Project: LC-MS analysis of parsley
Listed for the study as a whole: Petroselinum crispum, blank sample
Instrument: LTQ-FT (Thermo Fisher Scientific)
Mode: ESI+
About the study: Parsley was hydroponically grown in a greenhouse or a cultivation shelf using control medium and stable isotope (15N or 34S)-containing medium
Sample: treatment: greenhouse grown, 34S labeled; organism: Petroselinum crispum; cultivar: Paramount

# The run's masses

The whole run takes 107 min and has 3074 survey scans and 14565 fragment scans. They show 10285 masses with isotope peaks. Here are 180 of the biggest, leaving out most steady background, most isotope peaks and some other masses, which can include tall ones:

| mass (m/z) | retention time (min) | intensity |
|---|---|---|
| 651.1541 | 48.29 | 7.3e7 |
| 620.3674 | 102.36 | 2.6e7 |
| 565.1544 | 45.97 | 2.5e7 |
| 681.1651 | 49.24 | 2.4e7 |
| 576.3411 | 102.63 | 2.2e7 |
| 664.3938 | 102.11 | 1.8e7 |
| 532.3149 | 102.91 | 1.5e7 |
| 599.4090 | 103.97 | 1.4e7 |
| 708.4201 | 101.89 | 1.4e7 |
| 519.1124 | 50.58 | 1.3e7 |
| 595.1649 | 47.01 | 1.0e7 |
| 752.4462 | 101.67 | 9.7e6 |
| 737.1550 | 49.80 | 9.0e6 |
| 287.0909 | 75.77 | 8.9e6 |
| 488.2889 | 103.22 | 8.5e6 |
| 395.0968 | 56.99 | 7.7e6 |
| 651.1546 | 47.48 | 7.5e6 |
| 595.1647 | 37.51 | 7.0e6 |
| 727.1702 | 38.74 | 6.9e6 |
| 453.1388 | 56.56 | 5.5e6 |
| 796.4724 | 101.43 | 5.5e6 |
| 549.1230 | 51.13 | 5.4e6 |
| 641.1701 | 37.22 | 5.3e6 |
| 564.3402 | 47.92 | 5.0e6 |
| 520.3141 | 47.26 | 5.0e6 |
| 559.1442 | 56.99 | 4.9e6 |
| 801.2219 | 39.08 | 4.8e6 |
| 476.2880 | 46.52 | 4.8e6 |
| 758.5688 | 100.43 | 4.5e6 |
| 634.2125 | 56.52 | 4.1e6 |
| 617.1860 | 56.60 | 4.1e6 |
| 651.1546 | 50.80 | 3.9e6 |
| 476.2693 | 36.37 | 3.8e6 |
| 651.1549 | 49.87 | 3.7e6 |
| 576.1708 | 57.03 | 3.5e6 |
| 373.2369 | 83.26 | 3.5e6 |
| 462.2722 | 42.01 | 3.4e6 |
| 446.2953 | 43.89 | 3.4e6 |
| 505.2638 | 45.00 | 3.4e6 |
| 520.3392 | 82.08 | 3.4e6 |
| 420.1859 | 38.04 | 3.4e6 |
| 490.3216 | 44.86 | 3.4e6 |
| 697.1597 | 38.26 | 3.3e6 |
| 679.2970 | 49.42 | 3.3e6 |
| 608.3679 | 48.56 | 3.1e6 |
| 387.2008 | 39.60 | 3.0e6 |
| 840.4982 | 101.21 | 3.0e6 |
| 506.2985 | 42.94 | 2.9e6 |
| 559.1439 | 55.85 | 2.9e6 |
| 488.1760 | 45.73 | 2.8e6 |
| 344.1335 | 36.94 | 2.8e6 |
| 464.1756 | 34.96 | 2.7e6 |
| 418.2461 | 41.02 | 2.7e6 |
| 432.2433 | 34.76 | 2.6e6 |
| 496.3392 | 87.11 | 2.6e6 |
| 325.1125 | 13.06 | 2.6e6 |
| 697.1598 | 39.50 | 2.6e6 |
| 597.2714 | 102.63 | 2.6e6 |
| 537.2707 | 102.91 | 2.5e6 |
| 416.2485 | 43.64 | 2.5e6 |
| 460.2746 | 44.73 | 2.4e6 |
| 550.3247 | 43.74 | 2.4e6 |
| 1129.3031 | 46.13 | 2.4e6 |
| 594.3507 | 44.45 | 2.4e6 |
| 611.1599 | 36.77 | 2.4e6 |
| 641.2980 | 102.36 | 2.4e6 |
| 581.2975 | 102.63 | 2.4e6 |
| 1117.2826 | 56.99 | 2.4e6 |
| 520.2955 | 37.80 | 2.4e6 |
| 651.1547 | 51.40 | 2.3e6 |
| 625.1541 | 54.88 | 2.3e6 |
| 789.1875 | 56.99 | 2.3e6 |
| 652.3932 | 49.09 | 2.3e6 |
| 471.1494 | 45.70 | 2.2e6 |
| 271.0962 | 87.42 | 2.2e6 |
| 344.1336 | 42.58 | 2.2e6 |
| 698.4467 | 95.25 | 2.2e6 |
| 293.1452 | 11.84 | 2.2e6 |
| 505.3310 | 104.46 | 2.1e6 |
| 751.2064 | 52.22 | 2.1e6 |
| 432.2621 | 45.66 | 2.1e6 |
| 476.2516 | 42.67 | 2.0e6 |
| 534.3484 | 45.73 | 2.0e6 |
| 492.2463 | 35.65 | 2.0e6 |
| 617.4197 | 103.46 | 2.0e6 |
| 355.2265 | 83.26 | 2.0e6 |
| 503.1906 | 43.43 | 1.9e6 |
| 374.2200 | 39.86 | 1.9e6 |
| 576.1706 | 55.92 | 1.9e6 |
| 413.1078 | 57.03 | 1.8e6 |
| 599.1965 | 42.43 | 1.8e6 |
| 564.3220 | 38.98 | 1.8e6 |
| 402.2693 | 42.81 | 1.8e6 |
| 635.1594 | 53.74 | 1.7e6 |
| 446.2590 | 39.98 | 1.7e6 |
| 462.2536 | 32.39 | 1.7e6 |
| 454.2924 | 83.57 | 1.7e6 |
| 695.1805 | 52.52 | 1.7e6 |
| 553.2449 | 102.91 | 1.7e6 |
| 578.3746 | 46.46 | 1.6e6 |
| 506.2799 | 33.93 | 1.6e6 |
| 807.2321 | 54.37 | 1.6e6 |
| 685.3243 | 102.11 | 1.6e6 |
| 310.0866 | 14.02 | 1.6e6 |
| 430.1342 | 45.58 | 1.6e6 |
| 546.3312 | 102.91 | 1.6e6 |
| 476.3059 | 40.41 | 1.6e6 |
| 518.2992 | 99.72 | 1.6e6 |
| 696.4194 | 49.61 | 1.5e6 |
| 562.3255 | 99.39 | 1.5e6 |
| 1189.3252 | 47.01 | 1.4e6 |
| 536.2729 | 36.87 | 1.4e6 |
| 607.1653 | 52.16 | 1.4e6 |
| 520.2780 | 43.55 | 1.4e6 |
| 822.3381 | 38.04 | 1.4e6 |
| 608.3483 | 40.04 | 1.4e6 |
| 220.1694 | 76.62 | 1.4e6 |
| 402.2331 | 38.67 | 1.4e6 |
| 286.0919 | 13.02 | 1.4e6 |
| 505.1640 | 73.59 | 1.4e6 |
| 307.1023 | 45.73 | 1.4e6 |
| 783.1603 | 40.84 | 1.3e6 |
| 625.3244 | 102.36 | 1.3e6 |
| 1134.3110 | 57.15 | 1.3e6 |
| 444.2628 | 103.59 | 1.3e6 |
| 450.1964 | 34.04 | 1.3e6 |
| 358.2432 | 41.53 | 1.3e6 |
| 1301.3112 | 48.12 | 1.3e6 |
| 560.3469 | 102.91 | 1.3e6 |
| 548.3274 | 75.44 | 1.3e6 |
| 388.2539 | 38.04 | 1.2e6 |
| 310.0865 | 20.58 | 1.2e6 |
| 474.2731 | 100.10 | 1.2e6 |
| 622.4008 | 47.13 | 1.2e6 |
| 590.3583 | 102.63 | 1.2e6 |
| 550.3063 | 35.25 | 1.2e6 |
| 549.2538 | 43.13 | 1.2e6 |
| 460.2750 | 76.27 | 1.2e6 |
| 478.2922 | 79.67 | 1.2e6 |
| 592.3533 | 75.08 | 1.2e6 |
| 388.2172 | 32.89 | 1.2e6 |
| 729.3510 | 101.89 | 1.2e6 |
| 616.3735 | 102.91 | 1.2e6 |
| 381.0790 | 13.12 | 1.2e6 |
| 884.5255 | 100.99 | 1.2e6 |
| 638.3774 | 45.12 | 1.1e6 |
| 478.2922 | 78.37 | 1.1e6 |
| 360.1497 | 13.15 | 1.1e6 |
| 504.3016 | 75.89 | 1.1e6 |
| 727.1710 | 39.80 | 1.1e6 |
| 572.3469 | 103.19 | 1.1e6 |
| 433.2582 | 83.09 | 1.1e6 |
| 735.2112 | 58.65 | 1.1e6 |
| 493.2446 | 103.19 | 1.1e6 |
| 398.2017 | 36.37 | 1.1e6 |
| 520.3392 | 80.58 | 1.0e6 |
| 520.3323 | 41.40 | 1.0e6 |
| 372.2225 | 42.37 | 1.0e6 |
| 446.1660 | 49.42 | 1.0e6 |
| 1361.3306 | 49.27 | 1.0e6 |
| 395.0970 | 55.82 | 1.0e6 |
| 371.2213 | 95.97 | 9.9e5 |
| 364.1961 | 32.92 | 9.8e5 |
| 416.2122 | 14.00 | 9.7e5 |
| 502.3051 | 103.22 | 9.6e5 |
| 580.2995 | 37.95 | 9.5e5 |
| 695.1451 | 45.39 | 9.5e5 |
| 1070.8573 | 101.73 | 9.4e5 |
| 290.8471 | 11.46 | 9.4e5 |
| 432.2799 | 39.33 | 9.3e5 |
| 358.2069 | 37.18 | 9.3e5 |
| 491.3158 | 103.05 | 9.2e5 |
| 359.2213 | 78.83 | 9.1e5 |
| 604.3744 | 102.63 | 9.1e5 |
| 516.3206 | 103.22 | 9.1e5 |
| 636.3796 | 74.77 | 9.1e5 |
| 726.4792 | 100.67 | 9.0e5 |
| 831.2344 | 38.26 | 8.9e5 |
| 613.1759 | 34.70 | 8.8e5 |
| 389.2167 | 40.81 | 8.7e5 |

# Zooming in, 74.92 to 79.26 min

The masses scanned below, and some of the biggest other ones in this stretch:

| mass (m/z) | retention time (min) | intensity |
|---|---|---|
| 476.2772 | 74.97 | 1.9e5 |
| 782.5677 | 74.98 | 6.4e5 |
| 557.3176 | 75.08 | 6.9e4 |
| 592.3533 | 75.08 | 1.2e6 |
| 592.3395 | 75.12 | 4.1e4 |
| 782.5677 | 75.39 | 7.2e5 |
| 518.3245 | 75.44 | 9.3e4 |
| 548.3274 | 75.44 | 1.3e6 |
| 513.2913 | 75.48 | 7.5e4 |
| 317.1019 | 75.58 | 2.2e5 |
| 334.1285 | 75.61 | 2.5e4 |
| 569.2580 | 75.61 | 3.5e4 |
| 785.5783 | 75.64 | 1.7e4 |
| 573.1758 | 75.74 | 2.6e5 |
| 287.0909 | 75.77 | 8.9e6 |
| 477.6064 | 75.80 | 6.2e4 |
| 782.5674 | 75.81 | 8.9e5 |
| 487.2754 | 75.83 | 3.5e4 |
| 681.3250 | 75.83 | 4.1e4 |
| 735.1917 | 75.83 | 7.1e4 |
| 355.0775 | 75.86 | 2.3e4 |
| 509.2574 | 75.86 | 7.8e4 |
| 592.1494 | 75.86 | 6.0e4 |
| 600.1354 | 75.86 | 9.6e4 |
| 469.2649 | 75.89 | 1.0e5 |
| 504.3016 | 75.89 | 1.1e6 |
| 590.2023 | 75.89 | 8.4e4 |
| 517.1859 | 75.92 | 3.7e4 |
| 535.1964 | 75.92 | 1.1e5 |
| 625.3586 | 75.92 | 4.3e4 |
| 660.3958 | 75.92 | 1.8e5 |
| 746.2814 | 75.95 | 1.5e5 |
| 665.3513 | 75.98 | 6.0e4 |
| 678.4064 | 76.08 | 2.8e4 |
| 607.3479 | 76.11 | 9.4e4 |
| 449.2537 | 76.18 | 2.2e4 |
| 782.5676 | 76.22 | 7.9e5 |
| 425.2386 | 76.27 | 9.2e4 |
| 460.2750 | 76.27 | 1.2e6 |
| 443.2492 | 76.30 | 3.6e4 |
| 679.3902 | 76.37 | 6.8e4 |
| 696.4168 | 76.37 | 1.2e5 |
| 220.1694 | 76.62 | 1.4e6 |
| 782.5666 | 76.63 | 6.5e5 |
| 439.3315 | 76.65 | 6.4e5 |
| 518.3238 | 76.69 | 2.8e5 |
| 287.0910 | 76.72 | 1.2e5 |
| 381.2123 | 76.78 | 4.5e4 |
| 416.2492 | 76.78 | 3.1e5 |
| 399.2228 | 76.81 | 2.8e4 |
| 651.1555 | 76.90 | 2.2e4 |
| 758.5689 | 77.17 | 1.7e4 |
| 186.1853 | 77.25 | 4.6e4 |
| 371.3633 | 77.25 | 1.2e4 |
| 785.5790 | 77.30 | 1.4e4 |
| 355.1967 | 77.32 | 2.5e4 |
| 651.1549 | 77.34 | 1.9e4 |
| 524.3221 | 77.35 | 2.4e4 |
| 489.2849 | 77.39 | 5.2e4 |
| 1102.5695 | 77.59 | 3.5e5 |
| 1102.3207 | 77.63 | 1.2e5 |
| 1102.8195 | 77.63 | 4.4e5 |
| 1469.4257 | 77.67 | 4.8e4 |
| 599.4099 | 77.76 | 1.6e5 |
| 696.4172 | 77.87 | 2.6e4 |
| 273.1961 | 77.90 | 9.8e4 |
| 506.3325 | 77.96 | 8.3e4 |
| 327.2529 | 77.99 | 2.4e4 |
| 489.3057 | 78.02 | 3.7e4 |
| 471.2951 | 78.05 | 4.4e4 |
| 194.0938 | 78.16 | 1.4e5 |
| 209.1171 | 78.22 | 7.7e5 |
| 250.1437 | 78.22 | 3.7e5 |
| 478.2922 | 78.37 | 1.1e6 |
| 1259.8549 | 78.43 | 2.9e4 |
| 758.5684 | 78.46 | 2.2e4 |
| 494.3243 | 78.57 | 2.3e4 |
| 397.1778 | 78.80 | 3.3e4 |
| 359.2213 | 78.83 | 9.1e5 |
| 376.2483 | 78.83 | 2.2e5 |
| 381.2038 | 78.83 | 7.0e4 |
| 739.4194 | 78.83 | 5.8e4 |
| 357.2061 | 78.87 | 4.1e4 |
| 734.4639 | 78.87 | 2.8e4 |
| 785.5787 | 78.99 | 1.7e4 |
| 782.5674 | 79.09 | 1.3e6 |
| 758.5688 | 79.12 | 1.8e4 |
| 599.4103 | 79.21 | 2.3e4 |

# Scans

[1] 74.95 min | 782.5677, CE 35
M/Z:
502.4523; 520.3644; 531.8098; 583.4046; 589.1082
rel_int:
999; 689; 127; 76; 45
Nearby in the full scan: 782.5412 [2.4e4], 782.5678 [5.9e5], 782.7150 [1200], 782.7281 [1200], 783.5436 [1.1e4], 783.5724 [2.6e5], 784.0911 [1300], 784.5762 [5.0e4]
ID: Tentatively the lipid PC 36:4 (C44H80NO8P, [M+H]+). Estimated probability 0.52.

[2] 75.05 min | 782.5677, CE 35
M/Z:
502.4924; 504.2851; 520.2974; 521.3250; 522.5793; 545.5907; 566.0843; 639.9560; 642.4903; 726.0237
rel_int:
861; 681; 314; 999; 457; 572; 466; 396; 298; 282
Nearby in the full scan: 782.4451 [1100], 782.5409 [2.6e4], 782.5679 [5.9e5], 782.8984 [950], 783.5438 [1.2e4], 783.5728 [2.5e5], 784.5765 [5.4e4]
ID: Tentatively the lipid PC 36:4 (C44H80NO8P, [M+H]+).

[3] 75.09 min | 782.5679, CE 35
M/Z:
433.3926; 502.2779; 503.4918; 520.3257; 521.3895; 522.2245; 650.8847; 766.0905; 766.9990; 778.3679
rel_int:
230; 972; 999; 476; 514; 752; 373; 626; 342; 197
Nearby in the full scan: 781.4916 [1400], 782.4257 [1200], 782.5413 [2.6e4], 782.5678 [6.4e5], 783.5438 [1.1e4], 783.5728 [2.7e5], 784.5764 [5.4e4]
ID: Ion formula probably C44H81NO8P+. Much of the strong signal is not assigned to this ion.

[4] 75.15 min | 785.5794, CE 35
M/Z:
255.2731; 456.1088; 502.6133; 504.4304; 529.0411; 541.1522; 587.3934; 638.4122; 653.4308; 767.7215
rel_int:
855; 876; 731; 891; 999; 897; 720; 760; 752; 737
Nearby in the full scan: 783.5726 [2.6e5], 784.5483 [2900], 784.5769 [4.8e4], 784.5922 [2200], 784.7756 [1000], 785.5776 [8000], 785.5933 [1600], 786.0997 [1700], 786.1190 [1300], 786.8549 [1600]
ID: Ion formula probably C43H82N2O8P+. Much of the strong signal is not assigned to this ion.

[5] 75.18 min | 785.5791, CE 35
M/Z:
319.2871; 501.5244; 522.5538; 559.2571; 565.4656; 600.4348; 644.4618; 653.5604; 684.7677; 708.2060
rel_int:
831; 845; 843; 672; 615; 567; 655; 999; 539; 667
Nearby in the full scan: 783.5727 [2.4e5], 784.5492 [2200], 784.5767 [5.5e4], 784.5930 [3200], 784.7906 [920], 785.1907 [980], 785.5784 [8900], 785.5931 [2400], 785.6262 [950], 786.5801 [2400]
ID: Tentatively the lipid PE 38:4 (C43H78NO8P, [M+NH4]+).

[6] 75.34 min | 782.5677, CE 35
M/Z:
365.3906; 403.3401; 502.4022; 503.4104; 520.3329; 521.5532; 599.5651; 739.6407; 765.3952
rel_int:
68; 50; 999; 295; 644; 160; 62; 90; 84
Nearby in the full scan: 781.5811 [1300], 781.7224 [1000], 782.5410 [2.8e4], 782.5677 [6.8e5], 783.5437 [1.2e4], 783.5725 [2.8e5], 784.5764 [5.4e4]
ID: Tentatively the lipid PC 36:4 (C44H80NO8P, [M+H]+). Estimated probability 0.57.
Peak assignments: m/z 403.3401 C23H47O5+ | m/z 502.4022 C28H57NO4P+ | m/z 503.4104 C32H55O4+ | m/z 520.3329 C30H49O5P+•

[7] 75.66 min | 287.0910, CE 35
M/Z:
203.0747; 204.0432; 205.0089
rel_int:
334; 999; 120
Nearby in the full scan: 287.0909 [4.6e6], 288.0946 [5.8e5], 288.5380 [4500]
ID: Ion formula probably C16H15O5+. A better scan would help confirm this.

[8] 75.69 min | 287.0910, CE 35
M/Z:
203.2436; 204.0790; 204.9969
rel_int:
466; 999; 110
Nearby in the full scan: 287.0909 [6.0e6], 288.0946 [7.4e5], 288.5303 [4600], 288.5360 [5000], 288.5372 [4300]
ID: Ion formula probably C16H15O5+. A better scan would help confirm this. Estimated probability 0.88.
Peak assignments: m/z 204.0790 C12H12O3+•
Ranked candidates for C16H14O5 [M+H]+: Oxypeucedanin, CC1(C)OC1COc1c2ccoc2cc2oc(=O)ccc12, p=21% | Pabulenol, C=C(C)C(O)COc1c2ccoc2cc2oc(=O)ccc12, p=3% | not listed, p=76%

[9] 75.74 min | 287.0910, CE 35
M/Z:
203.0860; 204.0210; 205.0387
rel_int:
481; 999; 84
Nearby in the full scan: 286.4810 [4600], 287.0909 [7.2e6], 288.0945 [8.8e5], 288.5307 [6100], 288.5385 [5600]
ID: Ion formula probably C16H15O5+. A better scan would help confirm this. Estimated probability 0.88.
Ranked candidates for C16H14O5 [M+H]+: Oxypeucedanin, CC1(C)OC1COc1c2ccoc2cc2oc(=O)ccc12, p=21% | Pabulenol, C=C(C)C(O)COc1c2ccoc2cc2oc(=O)ccc12, p=3% | not listed, p=76%

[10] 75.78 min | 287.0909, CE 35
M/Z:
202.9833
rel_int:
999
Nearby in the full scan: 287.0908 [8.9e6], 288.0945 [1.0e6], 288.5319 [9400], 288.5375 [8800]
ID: Ion formula probably C16H15O5+. A better scan would help confirm this. Much of the strong signal is not assigned to this ion.

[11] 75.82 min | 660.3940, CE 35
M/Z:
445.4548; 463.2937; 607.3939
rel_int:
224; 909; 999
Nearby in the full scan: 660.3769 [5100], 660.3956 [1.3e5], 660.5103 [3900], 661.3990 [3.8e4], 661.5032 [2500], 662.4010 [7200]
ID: Ranked ion formulas (unconfirmed): C33H58NO12+ 0.41. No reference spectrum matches.

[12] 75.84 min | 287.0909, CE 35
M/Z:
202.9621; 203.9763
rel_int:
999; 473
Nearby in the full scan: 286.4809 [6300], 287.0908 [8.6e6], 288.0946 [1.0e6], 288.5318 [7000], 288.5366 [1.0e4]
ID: Ion formula probably C16H15O5+. A better scan would help confirm this. Much of the strong signal is not assigned to this ion.

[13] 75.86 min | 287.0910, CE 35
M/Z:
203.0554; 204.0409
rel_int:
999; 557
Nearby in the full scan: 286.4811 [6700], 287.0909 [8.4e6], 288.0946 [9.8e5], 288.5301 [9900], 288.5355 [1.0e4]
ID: Ion formula probably C16H15O5+. A better scan would help confirm this. Much of the strong signal is not assigned to this ion.

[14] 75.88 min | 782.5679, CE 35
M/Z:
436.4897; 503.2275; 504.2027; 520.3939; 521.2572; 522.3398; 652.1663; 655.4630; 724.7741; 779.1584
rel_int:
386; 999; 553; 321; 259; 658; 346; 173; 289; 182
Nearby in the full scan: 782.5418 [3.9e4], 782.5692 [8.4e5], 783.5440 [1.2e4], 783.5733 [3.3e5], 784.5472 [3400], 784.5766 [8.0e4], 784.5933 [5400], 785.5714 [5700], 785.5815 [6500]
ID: Ion formula probably C44H81NO8P+. Much of the strong signal is not assigned to this ion.

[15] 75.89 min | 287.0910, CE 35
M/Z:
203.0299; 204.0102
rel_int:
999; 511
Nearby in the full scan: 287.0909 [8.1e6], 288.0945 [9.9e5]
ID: Ion formula probably C16H15O5+. A better scan would help confirm this. Much of the strong signal is not assigned to this ion.

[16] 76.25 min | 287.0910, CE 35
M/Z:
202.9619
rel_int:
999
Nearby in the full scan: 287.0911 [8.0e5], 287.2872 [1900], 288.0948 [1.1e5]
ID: Ion formula probably C16H15O5+. A better scan would help confirm this. Much of the strong signal is not assigned to this ion.

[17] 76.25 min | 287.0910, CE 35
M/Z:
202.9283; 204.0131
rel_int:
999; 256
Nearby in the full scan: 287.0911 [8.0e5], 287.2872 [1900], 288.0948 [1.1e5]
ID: Ion formula probably C16H15O5+. A better scan would help confirm this. Much of the strong signal is not assigned to this ion.

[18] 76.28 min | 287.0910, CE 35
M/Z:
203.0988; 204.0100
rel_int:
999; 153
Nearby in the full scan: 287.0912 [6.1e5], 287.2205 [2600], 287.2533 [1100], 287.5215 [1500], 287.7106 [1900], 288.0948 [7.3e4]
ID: Ion formula probably C16H15O5+. A better scan would help confirm this. Much of the strong signal is not assigned to this ion.

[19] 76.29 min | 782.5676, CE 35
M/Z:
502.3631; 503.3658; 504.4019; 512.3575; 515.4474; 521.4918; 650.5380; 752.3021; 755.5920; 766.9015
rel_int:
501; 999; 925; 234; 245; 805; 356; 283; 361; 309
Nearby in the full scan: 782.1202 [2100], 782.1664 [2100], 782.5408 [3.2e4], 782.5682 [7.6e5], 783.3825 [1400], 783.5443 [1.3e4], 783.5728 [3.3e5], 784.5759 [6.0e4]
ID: Tentatively the lipid PC 36:4 (C44H80NO8P, [M+H]+).

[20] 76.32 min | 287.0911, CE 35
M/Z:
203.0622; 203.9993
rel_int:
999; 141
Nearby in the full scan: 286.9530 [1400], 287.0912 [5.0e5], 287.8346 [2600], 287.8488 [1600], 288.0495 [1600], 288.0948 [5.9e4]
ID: Ion formula probably C16H15O5+. A better scan would help confirm this. Much of the strong signal is not assigned to this ion.

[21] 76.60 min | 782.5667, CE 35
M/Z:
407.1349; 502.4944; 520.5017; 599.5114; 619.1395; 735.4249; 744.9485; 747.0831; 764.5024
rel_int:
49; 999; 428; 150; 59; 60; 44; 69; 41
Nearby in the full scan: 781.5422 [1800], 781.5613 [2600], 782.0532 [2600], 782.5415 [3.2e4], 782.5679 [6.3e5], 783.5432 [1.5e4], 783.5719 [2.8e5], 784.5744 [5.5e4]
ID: Ion formula probably C42H82NNaO8P+. Estimated probability 0.65.
Peak assignments: m/z 502.4944 C32H65NNaO+

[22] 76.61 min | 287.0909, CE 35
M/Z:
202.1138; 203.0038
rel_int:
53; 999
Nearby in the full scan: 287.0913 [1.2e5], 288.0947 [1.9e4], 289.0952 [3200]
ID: Ion formula probably C16H15O5+. A better scan would help confirm this. Much of the strong signal is not assigned to this ion.

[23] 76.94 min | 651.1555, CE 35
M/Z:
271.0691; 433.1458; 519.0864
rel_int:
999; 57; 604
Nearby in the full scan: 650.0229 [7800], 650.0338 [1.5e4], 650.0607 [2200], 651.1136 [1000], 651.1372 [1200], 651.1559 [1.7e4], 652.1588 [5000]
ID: Ranked ion formulas (unconfirmed): C21H37N2O17P2+ 0.14. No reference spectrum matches.

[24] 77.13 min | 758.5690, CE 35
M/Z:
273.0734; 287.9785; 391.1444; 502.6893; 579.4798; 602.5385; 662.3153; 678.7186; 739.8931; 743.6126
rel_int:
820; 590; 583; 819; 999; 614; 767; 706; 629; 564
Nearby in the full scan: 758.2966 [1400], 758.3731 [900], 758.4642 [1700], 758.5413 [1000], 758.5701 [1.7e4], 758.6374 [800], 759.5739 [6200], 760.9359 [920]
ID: Probably PC 34:2, C42H80NO8P, as [M+H]+. Much of the strong signal is not assigned to this ion.

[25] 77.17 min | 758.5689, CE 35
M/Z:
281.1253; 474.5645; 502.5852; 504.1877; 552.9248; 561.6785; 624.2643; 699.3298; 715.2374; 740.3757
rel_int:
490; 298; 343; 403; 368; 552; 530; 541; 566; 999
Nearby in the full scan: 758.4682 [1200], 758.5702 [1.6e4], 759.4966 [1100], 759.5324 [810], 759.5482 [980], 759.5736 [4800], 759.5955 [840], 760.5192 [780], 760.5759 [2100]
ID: Ion formula probably C42H81NO8P+. Much of the strong signal is not assigned to this ion.

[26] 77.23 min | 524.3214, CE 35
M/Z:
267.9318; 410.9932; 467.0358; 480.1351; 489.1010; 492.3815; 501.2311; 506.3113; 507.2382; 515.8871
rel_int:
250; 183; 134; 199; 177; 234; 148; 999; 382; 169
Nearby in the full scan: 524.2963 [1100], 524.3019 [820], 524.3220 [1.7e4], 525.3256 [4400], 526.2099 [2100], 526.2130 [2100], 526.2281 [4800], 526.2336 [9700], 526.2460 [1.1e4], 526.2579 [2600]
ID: Ion formula probably C28H46NO8+. Much of the strong signal is not assigned to this ion.

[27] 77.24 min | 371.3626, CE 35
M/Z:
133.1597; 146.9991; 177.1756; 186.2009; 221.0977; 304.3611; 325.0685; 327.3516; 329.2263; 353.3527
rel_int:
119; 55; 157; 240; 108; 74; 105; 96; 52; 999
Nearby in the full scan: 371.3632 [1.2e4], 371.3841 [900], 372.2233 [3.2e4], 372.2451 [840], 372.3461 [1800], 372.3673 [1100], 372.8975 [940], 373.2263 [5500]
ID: Ion formula probably C22H47N2O2+. Estimated probability 0.59.
Peak assignments: m/z 353.3527 C22H45N2O+ (H2O lost)

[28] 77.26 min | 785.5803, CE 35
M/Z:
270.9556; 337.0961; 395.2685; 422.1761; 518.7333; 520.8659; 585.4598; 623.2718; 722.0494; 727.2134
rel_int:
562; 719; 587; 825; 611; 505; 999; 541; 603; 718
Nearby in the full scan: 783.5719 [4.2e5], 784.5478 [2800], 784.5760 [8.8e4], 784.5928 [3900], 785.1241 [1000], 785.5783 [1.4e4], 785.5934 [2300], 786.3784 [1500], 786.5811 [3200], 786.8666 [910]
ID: Tentatively the lipid PE 38:4 (C43H78NO8P, [M+NH4]+).

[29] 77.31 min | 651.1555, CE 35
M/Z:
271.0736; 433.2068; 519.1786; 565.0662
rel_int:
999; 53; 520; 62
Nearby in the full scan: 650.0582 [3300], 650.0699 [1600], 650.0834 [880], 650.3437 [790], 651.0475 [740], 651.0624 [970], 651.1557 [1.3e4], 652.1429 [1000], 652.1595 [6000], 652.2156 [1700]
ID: Ranked ion formulas (unconfirmed): C35H28FN4O4S2+ 0.09. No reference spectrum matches.

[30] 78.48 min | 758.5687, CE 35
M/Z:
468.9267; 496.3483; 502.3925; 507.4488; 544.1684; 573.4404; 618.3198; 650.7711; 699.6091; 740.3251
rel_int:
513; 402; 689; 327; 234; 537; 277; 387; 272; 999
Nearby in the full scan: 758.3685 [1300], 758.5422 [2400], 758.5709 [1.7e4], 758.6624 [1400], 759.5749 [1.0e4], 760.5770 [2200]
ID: Ion formula probably C42H81NO8P+. A better scan would help confirm this. Much of the strong signal is not assigned to this ion.

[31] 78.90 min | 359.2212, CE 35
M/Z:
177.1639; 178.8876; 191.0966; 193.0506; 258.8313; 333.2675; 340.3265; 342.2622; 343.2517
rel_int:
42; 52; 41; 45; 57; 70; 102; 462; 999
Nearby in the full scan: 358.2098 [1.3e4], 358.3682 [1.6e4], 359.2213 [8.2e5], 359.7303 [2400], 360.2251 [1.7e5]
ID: Ion formula probably C22H31O4+. Much of the strong signal is not assigned to this ion.

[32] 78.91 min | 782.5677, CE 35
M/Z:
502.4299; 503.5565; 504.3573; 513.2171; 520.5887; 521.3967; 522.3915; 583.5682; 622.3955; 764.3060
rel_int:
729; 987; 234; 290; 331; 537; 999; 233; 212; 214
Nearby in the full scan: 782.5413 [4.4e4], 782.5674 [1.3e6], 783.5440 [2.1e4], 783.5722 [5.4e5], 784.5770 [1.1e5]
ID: Tentatively the lipid PC 36:4 (C44H80NO8P, [M+H]+). Estimated probability 0.57.
Peak assignments: m/z 503.5565 C36H71+ | m/z 521.3967 C28H58O6P+ | m/z 522.3915 C27H57NO6P+

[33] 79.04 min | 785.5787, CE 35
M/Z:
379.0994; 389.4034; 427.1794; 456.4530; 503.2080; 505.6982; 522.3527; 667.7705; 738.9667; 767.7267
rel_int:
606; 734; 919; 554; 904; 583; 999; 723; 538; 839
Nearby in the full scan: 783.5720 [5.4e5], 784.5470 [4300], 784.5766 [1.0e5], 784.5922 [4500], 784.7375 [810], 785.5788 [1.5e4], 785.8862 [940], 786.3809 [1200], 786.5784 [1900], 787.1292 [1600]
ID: Ion formula probably C43H82N2O8P+. Much of the strong signal is not assigned to this ion.

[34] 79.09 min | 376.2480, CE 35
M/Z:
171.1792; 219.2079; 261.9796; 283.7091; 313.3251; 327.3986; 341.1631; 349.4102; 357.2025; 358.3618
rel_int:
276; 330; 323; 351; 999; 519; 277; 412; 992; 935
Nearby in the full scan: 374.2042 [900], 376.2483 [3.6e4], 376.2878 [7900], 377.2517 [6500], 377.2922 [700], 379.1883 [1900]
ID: Ion formula probably C22H34NO4+. Much of the strong signal is not assigned to this ion.

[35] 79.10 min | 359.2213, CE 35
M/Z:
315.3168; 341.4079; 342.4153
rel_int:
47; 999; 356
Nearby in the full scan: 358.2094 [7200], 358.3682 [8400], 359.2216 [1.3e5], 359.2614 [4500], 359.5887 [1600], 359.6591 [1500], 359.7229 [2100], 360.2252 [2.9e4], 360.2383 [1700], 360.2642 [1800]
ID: Ion formula probably C22H31O4+. Much of the strong signal is not assigned to this ion.

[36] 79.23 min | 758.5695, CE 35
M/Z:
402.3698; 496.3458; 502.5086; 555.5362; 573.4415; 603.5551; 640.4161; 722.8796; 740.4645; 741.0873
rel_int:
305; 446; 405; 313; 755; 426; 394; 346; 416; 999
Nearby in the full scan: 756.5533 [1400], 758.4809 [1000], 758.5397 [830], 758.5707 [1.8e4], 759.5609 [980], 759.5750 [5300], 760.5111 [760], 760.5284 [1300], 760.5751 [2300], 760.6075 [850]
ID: Ion formula probably C42H81NO8P+. Much of the strong signal is not assigned to this ion.

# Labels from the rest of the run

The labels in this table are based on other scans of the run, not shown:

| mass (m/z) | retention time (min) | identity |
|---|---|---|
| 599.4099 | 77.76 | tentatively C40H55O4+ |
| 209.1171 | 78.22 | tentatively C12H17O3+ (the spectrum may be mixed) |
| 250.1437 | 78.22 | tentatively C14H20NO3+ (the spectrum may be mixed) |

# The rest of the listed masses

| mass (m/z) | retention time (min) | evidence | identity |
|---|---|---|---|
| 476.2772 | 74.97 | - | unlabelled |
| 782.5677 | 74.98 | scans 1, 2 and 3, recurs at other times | tentatively PC 36:4, C44H80NO8P [M+H]+ (perhaps background, or a peak's tail) |
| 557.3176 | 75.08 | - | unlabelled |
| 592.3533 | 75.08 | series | probably a PEG-type polymer or detergent, in a series 44.026 Da apart in neutral mass |
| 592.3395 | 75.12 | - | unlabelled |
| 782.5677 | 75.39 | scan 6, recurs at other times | tentatively PC 36:4, C44H80NO8P [M+H]+ (perhaps background, or a peak's tail) |
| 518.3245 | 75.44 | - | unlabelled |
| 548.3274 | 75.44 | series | probably a PEG-type polymer or detergent, in a series 44.026 Da apart in neutral mass |
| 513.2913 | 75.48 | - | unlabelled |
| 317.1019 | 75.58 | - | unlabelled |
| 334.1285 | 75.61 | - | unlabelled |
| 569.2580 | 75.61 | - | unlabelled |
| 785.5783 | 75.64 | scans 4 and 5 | tentatively PE 38:4, C43H78NO8P [M+NH4]+ |
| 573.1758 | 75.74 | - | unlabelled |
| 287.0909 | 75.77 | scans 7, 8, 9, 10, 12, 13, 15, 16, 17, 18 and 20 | tentatively C16H15O5+ |
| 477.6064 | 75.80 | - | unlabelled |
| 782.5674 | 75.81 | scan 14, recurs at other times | tentatively C44H81NO8P+ (the spectrum may be mixed) (perhaps background, or a peak's tail) |
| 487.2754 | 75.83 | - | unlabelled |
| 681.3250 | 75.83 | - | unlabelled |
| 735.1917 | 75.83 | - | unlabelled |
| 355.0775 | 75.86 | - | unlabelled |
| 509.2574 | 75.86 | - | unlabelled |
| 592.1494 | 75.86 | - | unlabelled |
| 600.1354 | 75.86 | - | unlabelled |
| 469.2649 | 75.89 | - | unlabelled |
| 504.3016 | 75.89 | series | probably a PEG-type polymer or detergent, in a series 44.026 Da apart in neutral mass |
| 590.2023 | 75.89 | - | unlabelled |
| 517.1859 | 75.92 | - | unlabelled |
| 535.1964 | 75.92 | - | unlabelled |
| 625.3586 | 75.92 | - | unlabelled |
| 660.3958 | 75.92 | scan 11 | unlabelled |
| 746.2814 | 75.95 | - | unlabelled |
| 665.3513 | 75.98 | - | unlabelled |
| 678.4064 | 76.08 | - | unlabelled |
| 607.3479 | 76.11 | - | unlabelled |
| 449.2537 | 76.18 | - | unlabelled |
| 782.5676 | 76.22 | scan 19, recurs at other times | tentatively PC 36:4, C44H80NO8P [M+H]+ (perhaps background, or a peak's tail) |
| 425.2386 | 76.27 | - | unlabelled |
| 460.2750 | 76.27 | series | probably a PEG-type polymer or detergent, in a series 44.026 Da apart in neutral mass |
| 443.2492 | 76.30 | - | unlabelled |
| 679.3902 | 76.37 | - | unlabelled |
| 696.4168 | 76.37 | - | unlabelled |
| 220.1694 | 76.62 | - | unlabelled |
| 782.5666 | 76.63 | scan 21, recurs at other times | tentatively C42H82NNaO8P+ (perhaps background, or a peak's tail) |
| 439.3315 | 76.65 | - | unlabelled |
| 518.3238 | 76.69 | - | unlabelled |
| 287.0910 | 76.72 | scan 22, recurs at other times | tentatively C16H15O5+ (the spectrum may be mixed) (perhaps background, or a peak's tail) |
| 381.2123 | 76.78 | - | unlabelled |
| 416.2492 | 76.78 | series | probably a PEG-type polymer or detergent, in a series 44.026 Da apart in neutral mass |
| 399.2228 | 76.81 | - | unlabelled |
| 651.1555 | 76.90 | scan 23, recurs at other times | unlabelled (perhaps background, or a peak's tail) |
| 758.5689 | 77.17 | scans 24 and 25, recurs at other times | likely PC 34:2, C42H80NO8P [M+H]+ (the spectrum may be mixed) (perhaps background, or a peak's tail) |
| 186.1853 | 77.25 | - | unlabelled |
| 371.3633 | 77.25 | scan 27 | tentatively C22H47N2O2+ |
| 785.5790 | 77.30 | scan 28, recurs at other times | tentatively PE 38:4, C43H78NO8P [M+NH4]+ (perhaps background, or a peak's tail) |
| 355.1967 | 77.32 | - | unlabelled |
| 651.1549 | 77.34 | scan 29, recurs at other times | unlabelled (perhaps background, or a peak's tail) |
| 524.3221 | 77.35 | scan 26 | tentatively C28H46NO8+ (the spectrum may be mixed) |
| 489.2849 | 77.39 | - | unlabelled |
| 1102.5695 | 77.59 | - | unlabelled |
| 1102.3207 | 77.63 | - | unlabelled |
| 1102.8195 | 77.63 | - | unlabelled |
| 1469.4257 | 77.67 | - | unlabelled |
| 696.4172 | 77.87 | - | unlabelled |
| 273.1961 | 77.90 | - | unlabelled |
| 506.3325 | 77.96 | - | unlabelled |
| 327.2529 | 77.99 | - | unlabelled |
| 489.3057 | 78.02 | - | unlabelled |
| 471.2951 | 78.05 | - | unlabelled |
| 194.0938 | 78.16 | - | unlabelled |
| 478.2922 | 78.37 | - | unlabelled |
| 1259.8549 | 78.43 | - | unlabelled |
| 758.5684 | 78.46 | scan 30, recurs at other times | tentatively C42H81NO8P+ (the spectrum may be mixed) (perhaps background, or a peak's tail) |
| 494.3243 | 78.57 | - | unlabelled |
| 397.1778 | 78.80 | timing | probably [M+K]+ of the molecule that gives 359.2213 (tentatively C22H30O4) |
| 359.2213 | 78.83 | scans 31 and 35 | tentatively C22H31O4+ (the spectrum may be mixed), which with 381.2038, 397.1778, 739.4194 and 734.4639 fits [M+H]+ of C22H30O4 |
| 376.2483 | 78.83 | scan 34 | tentatively C22H34NO4+ (the spectrum may be mixed) |
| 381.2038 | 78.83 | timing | probably [M+Na]+ of the molecule that gives 359.2213 (tentatively C22H30O4) |
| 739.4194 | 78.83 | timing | probably [2M+Na]+ of the molecule that gives 359.2213 (tentatively C22H30O4) |
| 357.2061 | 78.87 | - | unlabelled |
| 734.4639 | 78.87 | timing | probably [2M+NH4]+ of the molecule that gives 359.2213 (tentatively C22H30O4) |
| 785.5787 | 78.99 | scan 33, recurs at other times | tentatively C43H82N2O8P+ (the spectrum may be mixed) (perhaps background, or a peak's tail) |
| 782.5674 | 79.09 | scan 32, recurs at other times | tentatively PC 36:4, C44H80NO8P [M+H]+ (perhaps background, or a peak's tail) |
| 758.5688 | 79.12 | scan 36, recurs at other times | tentatively C42H81NO8P+ (the spectrum may be mixed) (perhaps background, or a peak's tail) |
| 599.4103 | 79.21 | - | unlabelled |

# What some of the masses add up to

- At 78.83 min, 5 masses probably come from one molecule, C22H30O4: 359.2213 [M+H]+, 381.2038 [M+Na]+, 397.1778 [M+K]+, 739.4194 [2M+Na]+ and 734.4639 [2M+NH4]+.